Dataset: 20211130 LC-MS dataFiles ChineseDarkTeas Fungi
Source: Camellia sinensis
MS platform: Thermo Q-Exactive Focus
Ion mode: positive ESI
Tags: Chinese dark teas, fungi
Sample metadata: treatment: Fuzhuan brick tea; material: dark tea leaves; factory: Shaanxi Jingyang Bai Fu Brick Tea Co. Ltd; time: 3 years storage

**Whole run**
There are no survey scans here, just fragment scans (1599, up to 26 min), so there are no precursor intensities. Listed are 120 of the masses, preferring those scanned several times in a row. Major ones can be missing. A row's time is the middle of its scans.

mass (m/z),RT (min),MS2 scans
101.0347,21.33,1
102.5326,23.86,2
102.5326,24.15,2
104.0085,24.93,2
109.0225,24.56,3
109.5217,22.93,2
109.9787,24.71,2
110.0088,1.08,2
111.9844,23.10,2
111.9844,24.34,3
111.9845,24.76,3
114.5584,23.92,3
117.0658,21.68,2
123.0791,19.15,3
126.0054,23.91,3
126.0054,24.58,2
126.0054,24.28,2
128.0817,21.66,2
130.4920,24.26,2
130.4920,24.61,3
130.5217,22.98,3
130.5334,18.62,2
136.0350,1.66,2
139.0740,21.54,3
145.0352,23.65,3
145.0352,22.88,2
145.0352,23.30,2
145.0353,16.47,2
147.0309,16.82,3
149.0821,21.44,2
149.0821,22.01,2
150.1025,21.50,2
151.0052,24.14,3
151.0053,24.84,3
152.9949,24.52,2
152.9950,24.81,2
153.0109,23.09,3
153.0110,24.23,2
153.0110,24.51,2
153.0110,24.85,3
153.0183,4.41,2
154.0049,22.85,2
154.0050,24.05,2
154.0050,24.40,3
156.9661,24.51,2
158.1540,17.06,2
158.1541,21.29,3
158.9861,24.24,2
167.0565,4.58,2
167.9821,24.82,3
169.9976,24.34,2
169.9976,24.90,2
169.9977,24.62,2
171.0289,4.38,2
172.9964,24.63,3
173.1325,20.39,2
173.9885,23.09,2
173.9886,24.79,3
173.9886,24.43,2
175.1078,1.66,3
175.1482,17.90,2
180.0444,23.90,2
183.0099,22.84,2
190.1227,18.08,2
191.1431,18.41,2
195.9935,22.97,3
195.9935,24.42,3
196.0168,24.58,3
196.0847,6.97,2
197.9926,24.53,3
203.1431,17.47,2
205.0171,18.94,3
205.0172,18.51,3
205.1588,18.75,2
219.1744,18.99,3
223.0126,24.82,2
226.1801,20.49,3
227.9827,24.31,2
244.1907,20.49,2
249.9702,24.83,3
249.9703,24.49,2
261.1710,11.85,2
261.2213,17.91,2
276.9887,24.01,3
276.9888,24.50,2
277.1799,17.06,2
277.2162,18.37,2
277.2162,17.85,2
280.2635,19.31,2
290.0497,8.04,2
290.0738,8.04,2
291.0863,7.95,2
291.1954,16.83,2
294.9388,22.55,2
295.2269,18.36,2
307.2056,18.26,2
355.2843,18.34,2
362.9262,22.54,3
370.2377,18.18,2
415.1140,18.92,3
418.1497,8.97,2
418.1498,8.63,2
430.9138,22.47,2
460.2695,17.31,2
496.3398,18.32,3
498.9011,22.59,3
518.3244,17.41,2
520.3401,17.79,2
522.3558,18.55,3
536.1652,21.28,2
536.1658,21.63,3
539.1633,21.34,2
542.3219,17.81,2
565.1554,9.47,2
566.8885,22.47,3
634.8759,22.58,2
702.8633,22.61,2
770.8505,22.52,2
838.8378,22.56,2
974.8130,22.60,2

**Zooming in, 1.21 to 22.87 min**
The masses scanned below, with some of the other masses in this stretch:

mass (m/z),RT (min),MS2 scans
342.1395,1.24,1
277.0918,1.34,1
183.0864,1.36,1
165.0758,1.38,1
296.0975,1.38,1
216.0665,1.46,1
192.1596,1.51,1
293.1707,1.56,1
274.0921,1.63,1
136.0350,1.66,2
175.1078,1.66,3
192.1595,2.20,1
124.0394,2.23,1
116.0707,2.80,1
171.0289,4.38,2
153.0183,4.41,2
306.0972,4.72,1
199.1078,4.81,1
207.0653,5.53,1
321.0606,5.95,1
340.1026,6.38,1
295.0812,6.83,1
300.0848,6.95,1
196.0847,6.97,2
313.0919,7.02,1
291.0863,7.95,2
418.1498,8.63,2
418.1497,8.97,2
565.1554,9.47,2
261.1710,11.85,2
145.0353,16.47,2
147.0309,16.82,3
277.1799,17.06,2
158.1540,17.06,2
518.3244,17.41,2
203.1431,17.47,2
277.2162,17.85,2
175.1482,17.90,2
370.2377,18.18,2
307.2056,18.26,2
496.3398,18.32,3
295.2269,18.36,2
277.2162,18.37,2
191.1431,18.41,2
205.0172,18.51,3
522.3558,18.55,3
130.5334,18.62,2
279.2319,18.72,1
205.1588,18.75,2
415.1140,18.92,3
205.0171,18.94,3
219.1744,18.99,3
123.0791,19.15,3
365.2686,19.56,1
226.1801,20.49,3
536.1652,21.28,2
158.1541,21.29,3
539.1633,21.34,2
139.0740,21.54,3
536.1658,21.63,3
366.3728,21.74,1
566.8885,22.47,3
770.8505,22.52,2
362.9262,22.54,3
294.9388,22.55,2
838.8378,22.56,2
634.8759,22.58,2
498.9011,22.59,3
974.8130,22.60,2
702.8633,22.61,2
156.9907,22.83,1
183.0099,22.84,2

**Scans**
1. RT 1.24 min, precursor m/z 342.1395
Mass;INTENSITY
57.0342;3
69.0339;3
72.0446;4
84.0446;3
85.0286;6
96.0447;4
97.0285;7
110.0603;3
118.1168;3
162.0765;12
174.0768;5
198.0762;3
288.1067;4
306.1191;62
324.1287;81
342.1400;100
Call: Likely formula C12H23NO10 ([M+H]+, ion C12H24NO10+). Estimated probability 0.97.
Annotated peaks:
- m/z 69.0339 C4H5O+
- m/z 72.0446 C3H6NO+
- m/z 85.0286 C4H5O2+
- m/z 96.0447 C5H6NO+
- m/z 97.0285 C5H5O2+
- m/z 110.0603 C6H8NO+
- m/z 162.0765 C6H12NO4+ loss of C6H12O6
- m/z 174.0768 C7H12NO4+ loss of C5H12O6
- m/z 198.0762 C9H12NO4+
- m/z 306.1191 C12H20NO8+ loss of 2 H2O
- m/z 324.1287 C12H22NO9+ loss of H2O
- m/z 342.1400 C12H24NO10+ precursor
Candidates for C12H23NO10 [M+H]+, with the chance of each:
- 6-(alpha-glucosaminyl)-1D-myo-inositol, NC1C(OC2C(O)C(O)C(O)C(O)C2O)OC(CO)C(O)C1O, p=0.07
- O=CC(NCC(=O)C(O)C(O)C(O)CO)C(O)C(O)C(O)CO (in silico), p=0.05
- NC1C(OC(C(O)C=O)C(O)C(O)CO)OC(CO)C(O)C1O, p=0.04
- O=C(CNC1C(O)OC(CO)C(O)C1O)C(O)C(O)C(O)CO, p=0.03
- NC(C=O)C(O)C(OC1OC(CO)C(O)C(O)C1O)C(O)CO, p=0.03
- none of these, p=0.78

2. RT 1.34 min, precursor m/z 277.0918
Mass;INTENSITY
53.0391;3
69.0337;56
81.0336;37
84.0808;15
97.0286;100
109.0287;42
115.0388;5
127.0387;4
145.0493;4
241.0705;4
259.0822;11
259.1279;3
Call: The ion is best explained as C11H17O8+.
Annotated peaks:
- m/z 69.0337 C4H5O+
- m/z 81.0336 C5H5O+ loss of C6H12O7
- m/z 97.0286 C5H5O2+ loss of C6H12O6
- m/z 109.0287 C6H5O2+ loss of C5H12O6
- m/z 115.0388 C5H7O3+ loss of C6H10O5
- m/z 241.0705 C11H13O6+ loss of 2 H2O
- m/z 259.0822 C11H15O7+ loss of H2O

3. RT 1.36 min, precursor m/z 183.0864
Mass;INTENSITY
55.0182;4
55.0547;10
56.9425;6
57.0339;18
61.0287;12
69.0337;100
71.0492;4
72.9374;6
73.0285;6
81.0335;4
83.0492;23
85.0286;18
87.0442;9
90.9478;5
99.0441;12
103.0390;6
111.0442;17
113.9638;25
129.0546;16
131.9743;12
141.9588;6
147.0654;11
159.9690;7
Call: C6H14O6, [M+H]+: Mannitol or an isomer (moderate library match). OCC(O)C(O)C(O)C(O)CO. Compound class: Organic oxygen compounds > Organooxygen compounds.
Annotated peaks:
- m/z 55.0182 C3H3O+
- m/z 55.0547 C4H7+
- m/z 57.0339 C3H5O+
- m/z 61.0287 C2H5O2+ loss of C4H10O4
- m/z 69.0337 C4H5O+
- m/z 71.0492 C4H7O+
- m/z 73.0285 C3H5O2+
- m/z 81.0335 C5H5O+
- m/z 83.0492 C5H7O+
- m/z 85.0286 C4H5O2+
- m/z 87.0442 C4H7O2+
- m/z 99.0441 C5H7O2+
- m/z 103.0390 C4H7O3+
- m/z 111.0442 C6H7O2+
- m/z 129.0546 C6H9O3+ loss of 3 H2O
- m/z 147.0654 C6H11O4+ loss of 2 H2O

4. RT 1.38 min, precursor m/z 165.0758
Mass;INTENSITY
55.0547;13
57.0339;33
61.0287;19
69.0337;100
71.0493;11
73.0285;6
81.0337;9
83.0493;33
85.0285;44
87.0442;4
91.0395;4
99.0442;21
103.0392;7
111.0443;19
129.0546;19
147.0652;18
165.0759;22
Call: Elutes with scan 3, and together they fit one molecule, C6H14O6, as [M+H]+ there and [M+H-H2O]+ here. That would make the ion C6H13O5+.
Annotated peaks:
- m/z 55.0547 C4H7+ loss of C2H6O5
- m/z 57.0339 C3H5O+ loss of C3H8O4
- m/z 61.0287 C2H5O2+ loss of C4H8O3
- m/z 69.0337 C4H5O+
- m/z 71.0493 C4H7O+ loss of C2H6O4
- m/z 73.0285 C3H5O2+ loss of C3H8O3
- m/z 81.0337 C5H5O+
- m/z 83.0493 C5H7O+
- m/z 85.0285 C4H5O2+
- m/z 87.0442 C4H7O2+ loss of C2H6O3
- m/z 99.0442 C5H7O2+
- m/z 103.0392 C4H7O3+ loss of C2H6O2
- m/z 111.0443 C6H7O2+ loss of 3 H2O
- m/z 129.0546 C6H9O3+ loss of 2 H2O
- m/z 147.0652 C6H11O4+ loss of H2O
- m/z 165.0759 C6H13O5+ precursor

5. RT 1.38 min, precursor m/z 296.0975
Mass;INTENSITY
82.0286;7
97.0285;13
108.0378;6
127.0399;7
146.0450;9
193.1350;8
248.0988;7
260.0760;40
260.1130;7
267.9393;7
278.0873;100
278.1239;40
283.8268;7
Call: Likely formula C10H17NO9 ([M+H]+, ion C10H18NO9+). Estimated probability 0.95.
Annotated peaks:
- m/z 82.0286 C4H4NO+
- m/z 97.0285 C5H5O2+ loss of C5H13NO7
- m/z 127.0399 C6H7O3+ loss of C4H11NO6
- m/z 146.0450 C5H8NO4+ loss of C5H10O5
- m/z 260.0760 C10H14NO7+ loss of 2 H2O
- m/z 278.0873 C10H16NO8+ loss of H2O

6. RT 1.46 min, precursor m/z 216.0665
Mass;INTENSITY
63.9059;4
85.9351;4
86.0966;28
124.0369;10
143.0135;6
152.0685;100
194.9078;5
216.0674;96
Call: Likely formula C7H15NO3S ([M+Na]+, ion C7H15NNaO3S+). This ion alone may not settle the call. Estimated probability 0.91.
Annotated peaks:
- m/z 86.0966 C5H12N+ loss of C2H3NaO3S
- m/z 124.0369 C4H7NNaO2+ loss of C3H8OS
- m/z 143.0135 C4H8NaO2S+ loss of C3H7NO
- m/z 152.0685 C6H11NNaO2+ loss of CH4OS
- m/z 216.0674 C7H15NNaO3S+ precursor

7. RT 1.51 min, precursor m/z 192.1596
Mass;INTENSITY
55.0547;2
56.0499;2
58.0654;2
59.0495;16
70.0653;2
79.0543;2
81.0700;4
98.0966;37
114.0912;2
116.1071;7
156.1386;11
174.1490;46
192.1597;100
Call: [M+H]+ of Triisopropanolamine (C9H21NO3); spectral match. CC(O)CN(CC(C)O)CC(C)O.
Annotated peaks:
- m/z 59.0495 C3H7O+ loss of C6H15NO2
- m/z 81.0700 C6H9+
- m/z 98.0966 C6H12N+
- m/z 114.0912 C6H12NO+
- m/z 116.1071 C6H14NO+ loss of C3H8O2
- m/z 156.1386 C9H18NO+ loss of 2 H2O
- m/z 174.1490 C9H20NO2+ loss of H2O
- m/z 192.1597 C9H22NO3+ precursor

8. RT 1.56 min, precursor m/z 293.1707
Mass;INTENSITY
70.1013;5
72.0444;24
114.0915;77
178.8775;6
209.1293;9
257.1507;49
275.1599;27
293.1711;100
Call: Likely formula C12H24N2O6 ([M+H]+, ion C12H25N2O6+). Estimated probability 0.99.
Annotated peaks:
- m/z 72.0444 C3H6NO+
- m/z 114.0915 C6H12NO+ loss of C6H13NO5
- m/z 209.1293 C11H17N2O2+
- m/z 257.1507 C12H21N2O4+ loss of 2 H2O
- m/z 275.1599 C12H23N2O5+ loss of H2O
- m/z 293.1711 C12H25N2O6+ precursor

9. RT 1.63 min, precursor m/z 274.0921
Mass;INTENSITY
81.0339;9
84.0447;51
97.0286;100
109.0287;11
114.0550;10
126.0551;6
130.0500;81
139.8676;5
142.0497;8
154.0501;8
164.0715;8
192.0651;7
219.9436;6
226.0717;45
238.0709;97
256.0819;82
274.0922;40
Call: Ion formula C11H16NO7+; adduct and structure open. Estimated probability 0.99. Class: Carboxylic acids and derivatives.
Annotated peaks:
- m/z 81.0339 C5H5O+ loss of C6H11NO6
- m/z 84.0447 C4H6NO+ loss of C7H10O6
- m/z 97.0286 C5H5O2+ loss of C6H11NO5
- m/z 109.0287 C6H5O2+ loss of C5H11NO5
- m/z 114.0550 C5H8NO2+ loss of C6H8O5
- m/z 126.0551 C6H8NO2+ loss of C5H8O5
- m/z 130.0500 C5H8NO3+ loss of C6H8O4
- m/z 142.0497 C6H8NO3+ loss of C5H8O4
- m/z 154.0501 C7H8NO3+ loss of C4H8O4
- m/z 164.0715 C9H10NO2+ loss of C2H6O5
- m/z 192.0651 C10H10NO3+
- m/z 226.0717 C10H12NO5+ loss of CH4O2
- m/z 238.0709 C11H12NO5+ loss of 2 H2O
- m/z 256.0819 C11H14NO6+ loss of H2O
- m/z 274.0922 C11H16NO7+ precursor
Candidates for C11H17NO8 [M+H-H2O]+, with the chance of each:
- N-Fructosyl pyroglutamate, O=C(O)C1CCC(=O)N1CC1(O)OC(CO)C(O)C1O, p=0.12
- O=C(O)C1CCC(=O)N1CC1(O)OCC(O)C(O)C1O, p=0.07
- O=C(CN1C(=O)CCC1C(=O)O)C(O)C(O)C(O)CO, p=0.04
- none of these, p=0.77

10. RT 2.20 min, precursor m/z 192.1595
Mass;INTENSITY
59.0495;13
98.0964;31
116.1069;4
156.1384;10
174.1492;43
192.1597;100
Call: Triisopropanolamine, C9H21NO3, [M+H]+, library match (level 2). SMILES CC(O)CN(CC(C)O)CC(C)O.
Annotated peaks:
- m/z 59.0495 C3H7O+ loss of C6H15NO2
- m/z 98.0964 C6H12N+
- m/z 116.1069 C6H14NO+ loss of C3H8O2
- m/z 156.1384 C9H18NO+ loss of 2 H2O
- m/z 174.1492 C9H20NO2+ loss of H2O
- m/z 192.1597 C9H22NO3+ precursor

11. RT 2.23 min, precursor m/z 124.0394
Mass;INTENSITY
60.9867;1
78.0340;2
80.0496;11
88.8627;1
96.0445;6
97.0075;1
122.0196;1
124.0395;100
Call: Ion formula C6H6NO2+; adduct and structure open. Estimated probability 1.00. Class: Pyridines and derivatives.
Annotated peaks:
- m/z 78.0340 C5H4N+ loss of CH2O2
- m/z 80.0496 C5H6N+ loss of CO2
- m/z 96.0445 C5H6NO+ loss of CO
- m/z 124.0395 C6H6NO2+ precursor

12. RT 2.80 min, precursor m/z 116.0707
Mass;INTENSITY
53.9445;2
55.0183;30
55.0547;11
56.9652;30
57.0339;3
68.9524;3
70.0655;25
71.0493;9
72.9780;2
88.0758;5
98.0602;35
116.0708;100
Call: Ion formula C5H10NO2+; adduct and structure open. Estimated probability 1.00.
Annotated peaks:
- m/z 55.0183 C3H3O+ loss of C2H7NO
- m/z 55.0547 C4H7+ loss of CH3NO2
- m/z 57.0339 C3H5O+ loss of C2H5NO
- m/z 70.0655 C4H8N+ loss of CH2O2
- m/z 71.0493 C4H7O+ loss of CH3NO
- m/z 88.0758 C4H10NO+ loss of CO
- m/z 98.0602 C5H8NO+ loss of H2O
- m/z 116.0708 C5H10NO2+ precursor

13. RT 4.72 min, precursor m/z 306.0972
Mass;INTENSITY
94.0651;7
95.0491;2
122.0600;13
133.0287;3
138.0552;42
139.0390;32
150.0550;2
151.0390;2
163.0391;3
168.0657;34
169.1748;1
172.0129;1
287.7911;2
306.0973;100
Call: Likely formula C15H15NO6 ([M+H]+, ion C15H16NO6+). Estimated probability 0.98.
Annotated peaks:
- m/z 94.0651 C6H8N+
- m/z 95.0491 C6H7O+
- m/z 122.0600 C7H8NO+ loss of C8H8O5
- m/z 133.0287 C8H5O2+ loss of C7H11NO4
- m/z 138.0552 C7H8NO2+ loss of C8H8O4
- m/z 139.0390 C7H7O3+ loss of C8H9NO3
- m/z 163.0391 C9H7O3+ loss of C6H9NO3
- m/z 168.0657 C8H10NO3+ loss of C7H6O3
- m/z 306.0973 C15H16NO6+ precursor
Candidates for C15H15NO6 [M+H]+, with the chance of each:
- Nc1c(O)cc(C2Oc3cc(O)cc(O)c3CC2O)cc1O, p=0.15
- Nc1cc(C2Oc3cc(O)cc(O)c3CC2O)cc(O)c1O (in silico), p=0.04
- none of these, p=0.81

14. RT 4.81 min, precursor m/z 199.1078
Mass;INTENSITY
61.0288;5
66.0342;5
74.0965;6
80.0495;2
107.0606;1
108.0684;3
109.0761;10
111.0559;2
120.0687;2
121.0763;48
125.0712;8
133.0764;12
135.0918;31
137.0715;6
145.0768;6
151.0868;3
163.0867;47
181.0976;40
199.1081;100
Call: Likely formula C9H14N2O3 ([M+H]+, ion C9H15N2O3+). Estimated probability 0.98.
Annotated peaks:
- m/z 61.0288 C2H5O2+ loss of C7H10N2O
- m/z 66.0342 C4H4N+ loss of C5H11NO3
- m/z 74.0965 C4H12N+ loss of C5H3NO3
- m/z 109.0761 C6H9N2+ loss of C3H6O3
- m/z 111.0559 C5H7N2O+ loss of C4H8O2
- m/z 121.0763 C7H9N2+ loss of C2H6O3
- m/z 125.0712 C6H9N2O+ loss of C3H6O2
- m/z 133.0764 C8H9N2+
- m/z 135.0918 C8H11N2+ loss of CH2O2 + H2O
- m/z 137.0715 C7H9N2O+ loss of C2H6O2
- m/z 145.0768 C9H9N2+ loss of 3 H2O
- m/z 151.0868 C8H11N2O+ loss of CH4O2
- m/z 163.0867 C9H11N2O+ loss of 2 H2O
- m/z 181.0976 C9H13N2O2+ loss of H2O
- m/z 199.1081 C9H15N2O3+ precursor
Candidates for C9H14N2O3 [M+H]+, with the chance of each:
- 2-Methyl-3-(2',3',4'-trihydroxybutyl)pyrazine, Cc1nccnc1CC(O)C(O)CO, p=0.26
- 4-(6-methylpyrazin-2-yl)butane-1,2,3-triol, Cc1cncc(CC(O)C(O)CO)n1, p=0.22
- none of these, p=0.52

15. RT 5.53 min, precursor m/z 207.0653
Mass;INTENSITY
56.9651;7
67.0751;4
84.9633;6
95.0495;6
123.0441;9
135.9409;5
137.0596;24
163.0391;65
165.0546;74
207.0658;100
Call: Ion formula C11H11O4+; adduct and structure open. Estimated probability 0.98.
Annotated peaks:
- m/z 95.0495 C6H7O+ loss of C5H4O3
- m/z 123.0441 C7H7O2+ loss of C4H4O2
- m/z 137.0596 C8H9O2+ loss of C3H2O2
- m/z 163.0391 C9H7O3+ loss of C2H4O
- m/z 165.0546 C9H9O3+ loss of C2H2O
- m/z 207.0658 C11H11O4+ precursor

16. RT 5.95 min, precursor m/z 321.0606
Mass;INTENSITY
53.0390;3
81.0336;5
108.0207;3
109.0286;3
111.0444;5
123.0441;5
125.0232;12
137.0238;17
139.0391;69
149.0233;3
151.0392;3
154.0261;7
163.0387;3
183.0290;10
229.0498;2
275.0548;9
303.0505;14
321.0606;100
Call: Ion formula C15H13O8+; adduct and structure open. Estimated probability 0.99.
Annotated peaks:
- m/z 53.0390 C4H5+
- m/z 81.0336 C5H5O+
- m/z 109.0286 C6H5O2+
- m/z 111.0444 C6H7O2+
- m/z 123.0441 C7H7O2+ loss of C8H6O6
- m/z 125.0232 C6H5O3+ loss of C9H8O5
- m/z 137.0238 C7H5O3+ loss of C8H8O5
- m/z 139.0391 C7H7O3+ loss of C8H6O5
- m/z 149.0233 C8H5O3+ loss of C7H8O5
- m/z 151.0392 C8H7O3+ loss of C7H6O5
- m/z 183.0290 C8H7O5+ loss of C7H6O3
- m/z 275.0548 C14H11O6+ loss of CH2O2
- m/z 303.0505 C15H11O7+ loss of H2O
- m/z 321.0606 C15H13O8+ precursor

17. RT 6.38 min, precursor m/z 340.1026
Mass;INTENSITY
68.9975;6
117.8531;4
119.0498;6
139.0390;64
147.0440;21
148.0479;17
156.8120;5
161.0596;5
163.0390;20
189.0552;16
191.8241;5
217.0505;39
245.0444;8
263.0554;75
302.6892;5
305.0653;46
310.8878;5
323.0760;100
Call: Likely formula C15H14O8 ([M+NH4]+, ion C15H18NO8+). Estimated probability 0.98.
Annotated peaks:
- m/z 68.9975 C3HO2+
- m/z 119.0498 C8H7O+
- m/z 139.0390 C7H7O3+
- m/z 147.0440 C9H7O2+ loss of C6H11NO6
- m/z 161.0596 C10H9O2+ loss of C5H9NO6
- m/z 163.0390 C9H7O3+ loss of C6H11NO5
- m/z 189.0552 C11H9O3+ loss of C4H9NO5
- m/z 217.0505 C12H9O4+ loss of C3H9NO4
- m/z 245.0444 C13H9O5+
- m/z 263.0554 C13H11O6+ loss of C2H7NO2
- m/z 305.0653 C15H13O7+ loss of H2O + NH3
- m/z 323.0760 C15H15O8+ loss of NH3

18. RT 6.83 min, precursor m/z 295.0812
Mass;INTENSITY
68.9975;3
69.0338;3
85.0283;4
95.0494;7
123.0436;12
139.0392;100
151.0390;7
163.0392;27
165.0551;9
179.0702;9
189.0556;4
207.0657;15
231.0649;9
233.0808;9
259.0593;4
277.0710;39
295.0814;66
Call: Level 3: related to the [M+H]+ ion of teadenol A, C=C1C=C(C(=O)O)OC2Cc3c(O)cc(O)cc3OC12, with +H2O (+18.0106 Da). 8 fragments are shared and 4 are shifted. That gives C14H15O7+. The scaffold is a hypothesis.
Annotated peaks:
- m/z 68.9975 C3HO2+
- m/z 95.0494 C6H7O+
- m/z 123.0436 C7H7O2+ loss of C7H8O5
- m/z 139.0392 C7H7O3+ loss of C7H8O4
- m/z 151.0390 C8H7O3+ loss of C6H8O4
- m/z 163.0392 C9H7O3+ loss of C5H8O4
- m/z 165.0551 C9H9O3+ loss of C5H6O4
- m/z 231.0649 C13H11O4+ loss of CH2O2 + H2O
- m/z 277.0710 C14H13O6+ loss of H2O
- m/z 295.0814 C14H15O7+ precursor

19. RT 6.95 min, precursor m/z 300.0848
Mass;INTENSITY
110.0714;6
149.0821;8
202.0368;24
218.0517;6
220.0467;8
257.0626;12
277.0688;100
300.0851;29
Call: Small ions: 149.0821 C7H9N4+, 110.0714 C5H8N3+.

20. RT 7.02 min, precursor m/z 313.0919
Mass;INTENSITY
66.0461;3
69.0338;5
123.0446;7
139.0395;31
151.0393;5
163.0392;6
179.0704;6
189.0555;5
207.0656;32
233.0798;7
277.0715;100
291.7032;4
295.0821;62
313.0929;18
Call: Ion formula C14H17O8+; adduct and structure open. Estimated probability 0.92.
Annotated peaks:
- m/z 69.0338 C4H5O+
- m/z 123.0446 C7H7O2+ loss of C7H10O6
- m/z 139.0395 C7H7O3+ loss of C7H10O5
- m/z 151.0393 C8H7O3+ loss of C6H10O5
- m/z 163.0392 C9H7O3+ loss of C5H10O5
- m/z 179.0704 C10H11O3+ loss of C4H6O5
- m/z 189.0555 C11H9O3+ loss of C3H8O5
- m/z 207.0656 C11H11O4+ loss of C3H6O4
- m/z 277.0715 C14H13O6+ loss of 2 H2O
- m/z 295.0821 C14H15O7+ loss of H2O
- m/z 313.0929 C14H17O8+ precursor

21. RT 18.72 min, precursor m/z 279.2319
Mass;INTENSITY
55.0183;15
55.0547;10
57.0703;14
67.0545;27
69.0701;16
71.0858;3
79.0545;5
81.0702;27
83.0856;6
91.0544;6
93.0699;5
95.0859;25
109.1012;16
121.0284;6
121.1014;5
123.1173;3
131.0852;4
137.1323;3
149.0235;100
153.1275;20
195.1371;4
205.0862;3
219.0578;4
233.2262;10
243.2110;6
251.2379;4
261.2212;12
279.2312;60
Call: Ion formula C18H31O2+; adduct and structure open. Estimated probability 1.00.
Annotated peaks:
- m/z 55.0183 C3H3O+
- m/z 55.0547 C4H7+
- m/z 57.0703 C4H9+
- m/z 67.0545 C5H7+
- m/z 69.0701 C5H9+
- m/z 79.0545 C6H7+
- m/z 81.0702 C6H9+ loss of C12H22O2
- m/z 83.0856 C6H11+ loss of C12H20O2
- m/z 91.0544 C7H7+ loss of C11H24O2
- m/z 93.0699 C7H9+ loss of C11H22O2
- m/z 95.0859 C7H11+ loss of C11H20O2
- m/z 109.1012 C8H13+ loss of C10H18O2
- m/z 121.1014 C9H13+ loss of C9H18O2
- m/z 131.0852 C10H11+
- m/z 153.1275 C10H17O+ loss of C8H14O
- m/z 233.2262 C17H29+ loss of CH2O2
- m/z 243.2110 C18H27+ loss of 2 H2O
- m/z 261.2212 C18H29O+ loss of H2O
- m/z 279.2312 C18H31O2+ precursor

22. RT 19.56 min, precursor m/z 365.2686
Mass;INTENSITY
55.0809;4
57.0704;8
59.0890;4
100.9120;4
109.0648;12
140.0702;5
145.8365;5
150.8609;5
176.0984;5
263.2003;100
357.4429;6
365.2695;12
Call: Ranked ion formulas (unconfirmed): C22H37O4+, score 0.88. The first would be C22H36O4 as [M+H]+. Under C22H37O4+: fragments: 263.2003 C17H27O2+, 109.0648 C7H9O+, 57.0704 C4H9+.

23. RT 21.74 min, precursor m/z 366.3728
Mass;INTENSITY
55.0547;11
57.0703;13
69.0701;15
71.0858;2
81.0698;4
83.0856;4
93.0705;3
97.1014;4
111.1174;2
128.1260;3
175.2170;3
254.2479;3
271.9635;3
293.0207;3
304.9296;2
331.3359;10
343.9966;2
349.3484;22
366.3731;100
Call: Ion formula C24H48NO+; adduct and structure open. Estimated probability 0.99.
Annotated peaks:
- m/z 55.0547 C4H7+
- m/z 57.0703 C4H9+
- m/z 69.0701 C5H9+
- m/z 71.0858 C5H11+
- m/z 81.0698 C6H9+
- m/z 83.0856 C6H11+
- m/z 93.0705 C7H9+
- m/z 97.1014 C7H13+
- m/z 111.1174 C8H15+
- m/z 254.2479 C16H32NO+ loss of C8H16
- m/z 331.3359 C24H43+ loss of H2O + NH3
- m/z 366.3731 C24H48NO+ precursor

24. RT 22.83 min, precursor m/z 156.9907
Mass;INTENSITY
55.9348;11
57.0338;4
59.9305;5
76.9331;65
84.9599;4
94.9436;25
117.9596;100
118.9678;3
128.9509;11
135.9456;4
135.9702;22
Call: Likely inorganic or metal-containing ion. Estimated probability 0.80.

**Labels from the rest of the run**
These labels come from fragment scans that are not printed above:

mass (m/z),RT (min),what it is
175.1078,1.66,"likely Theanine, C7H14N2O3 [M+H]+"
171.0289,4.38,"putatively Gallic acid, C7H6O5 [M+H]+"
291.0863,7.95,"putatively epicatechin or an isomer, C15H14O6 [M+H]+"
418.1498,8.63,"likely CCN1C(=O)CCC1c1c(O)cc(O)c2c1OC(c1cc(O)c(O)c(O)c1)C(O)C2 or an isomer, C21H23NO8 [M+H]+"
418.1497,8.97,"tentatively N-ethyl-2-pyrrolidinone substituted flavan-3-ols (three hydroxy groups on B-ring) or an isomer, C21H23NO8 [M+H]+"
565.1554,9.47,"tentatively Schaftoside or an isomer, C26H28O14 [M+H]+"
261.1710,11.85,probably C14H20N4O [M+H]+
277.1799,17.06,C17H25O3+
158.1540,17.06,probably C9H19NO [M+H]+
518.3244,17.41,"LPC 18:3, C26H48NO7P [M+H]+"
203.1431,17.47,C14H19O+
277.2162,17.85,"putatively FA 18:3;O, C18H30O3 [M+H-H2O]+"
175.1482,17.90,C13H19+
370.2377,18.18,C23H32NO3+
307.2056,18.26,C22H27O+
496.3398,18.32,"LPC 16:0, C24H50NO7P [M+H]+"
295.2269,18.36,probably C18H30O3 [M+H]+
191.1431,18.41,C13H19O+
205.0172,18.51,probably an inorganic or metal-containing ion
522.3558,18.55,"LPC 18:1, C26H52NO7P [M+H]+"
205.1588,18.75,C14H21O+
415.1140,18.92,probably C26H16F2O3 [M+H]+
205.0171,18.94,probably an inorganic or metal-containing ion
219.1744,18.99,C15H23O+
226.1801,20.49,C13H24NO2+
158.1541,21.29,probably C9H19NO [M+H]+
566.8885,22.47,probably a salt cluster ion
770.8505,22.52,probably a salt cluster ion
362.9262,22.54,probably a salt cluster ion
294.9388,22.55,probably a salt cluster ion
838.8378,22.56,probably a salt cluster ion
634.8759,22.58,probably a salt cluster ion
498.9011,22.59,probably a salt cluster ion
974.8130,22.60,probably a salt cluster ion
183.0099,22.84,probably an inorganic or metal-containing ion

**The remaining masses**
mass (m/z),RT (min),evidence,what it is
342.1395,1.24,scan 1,probably C12H23NO10 [M+H]+
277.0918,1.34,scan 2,C11H17O8+
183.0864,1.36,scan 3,"tentatively Mannitol or an isomer, C6H14O6 [M+H]+"
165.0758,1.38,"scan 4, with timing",probably [M+H-H2O]+ of the molecule that gives 183.0864 (tentatively Mannitol or an isomer)
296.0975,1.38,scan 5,probably C10H17NO9 [M+H]+
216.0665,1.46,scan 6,probably C7H15NO3S [M+Na]+
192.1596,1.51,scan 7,"putatively Triisopropanolamine, C9H21NO3 [M+H]+, usually a lab contaminant"
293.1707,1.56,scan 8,probably C12H24N2O6 [M+H]+
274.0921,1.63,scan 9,C11H16NO7+
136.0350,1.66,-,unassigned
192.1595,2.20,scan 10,"putatively Triisopropanolamine, C9H21NO3 [M+H]+, usually a lab contaminant"
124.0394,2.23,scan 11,C6H6NO2+
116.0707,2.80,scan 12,C5H10NO2+
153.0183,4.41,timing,probably [M+H-H2O]+ of the molecule that gives 171.0289 (putatively Gallic acid)
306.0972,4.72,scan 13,probably C15H15NO6 [M+H]+
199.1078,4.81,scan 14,probably C9H14N2O3 [M+H]+
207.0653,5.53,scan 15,C11H11O4+
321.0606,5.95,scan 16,C15H13O8+
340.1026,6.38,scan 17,probably C15H14O8 [M+NH4]+
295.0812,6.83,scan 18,C14H15O7+
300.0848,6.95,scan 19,unassigned
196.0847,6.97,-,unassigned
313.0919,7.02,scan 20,C14H17O8+
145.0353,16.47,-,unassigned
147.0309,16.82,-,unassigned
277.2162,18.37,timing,probably [M+H-H2O]+ of the molecule that gives 295.2269 (C18H30O3)
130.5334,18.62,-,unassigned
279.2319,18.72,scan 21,C18H31O2+
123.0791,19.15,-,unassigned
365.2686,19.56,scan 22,unassigned
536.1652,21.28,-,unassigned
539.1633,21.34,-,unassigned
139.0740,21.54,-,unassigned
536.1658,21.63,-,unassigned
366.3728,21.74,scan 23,C24H48NO+
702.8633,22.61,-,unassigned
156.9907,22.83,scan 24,probably an inorganic or metal-containing ion

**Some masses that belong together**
- At 1.36 min, 2 masses probably come from one molecule, tentatively Mannitol or an isomer (C6H14O6): 183.0864 [M+H]+ and 165.0758 [M+H-H2O]+.
- At 4.38 min, 2 masses probably come from one molecule, putatively Gallic acid (C7H6O5): 171.0289 [M+H]+ and 153.0183 [M+H-H2O]+.
- At 18.36 min, 2 masses probably come from one molecule, C18H30O3: 295.2269 [M+H]+ and 277.2162 [M+H-H2O]+.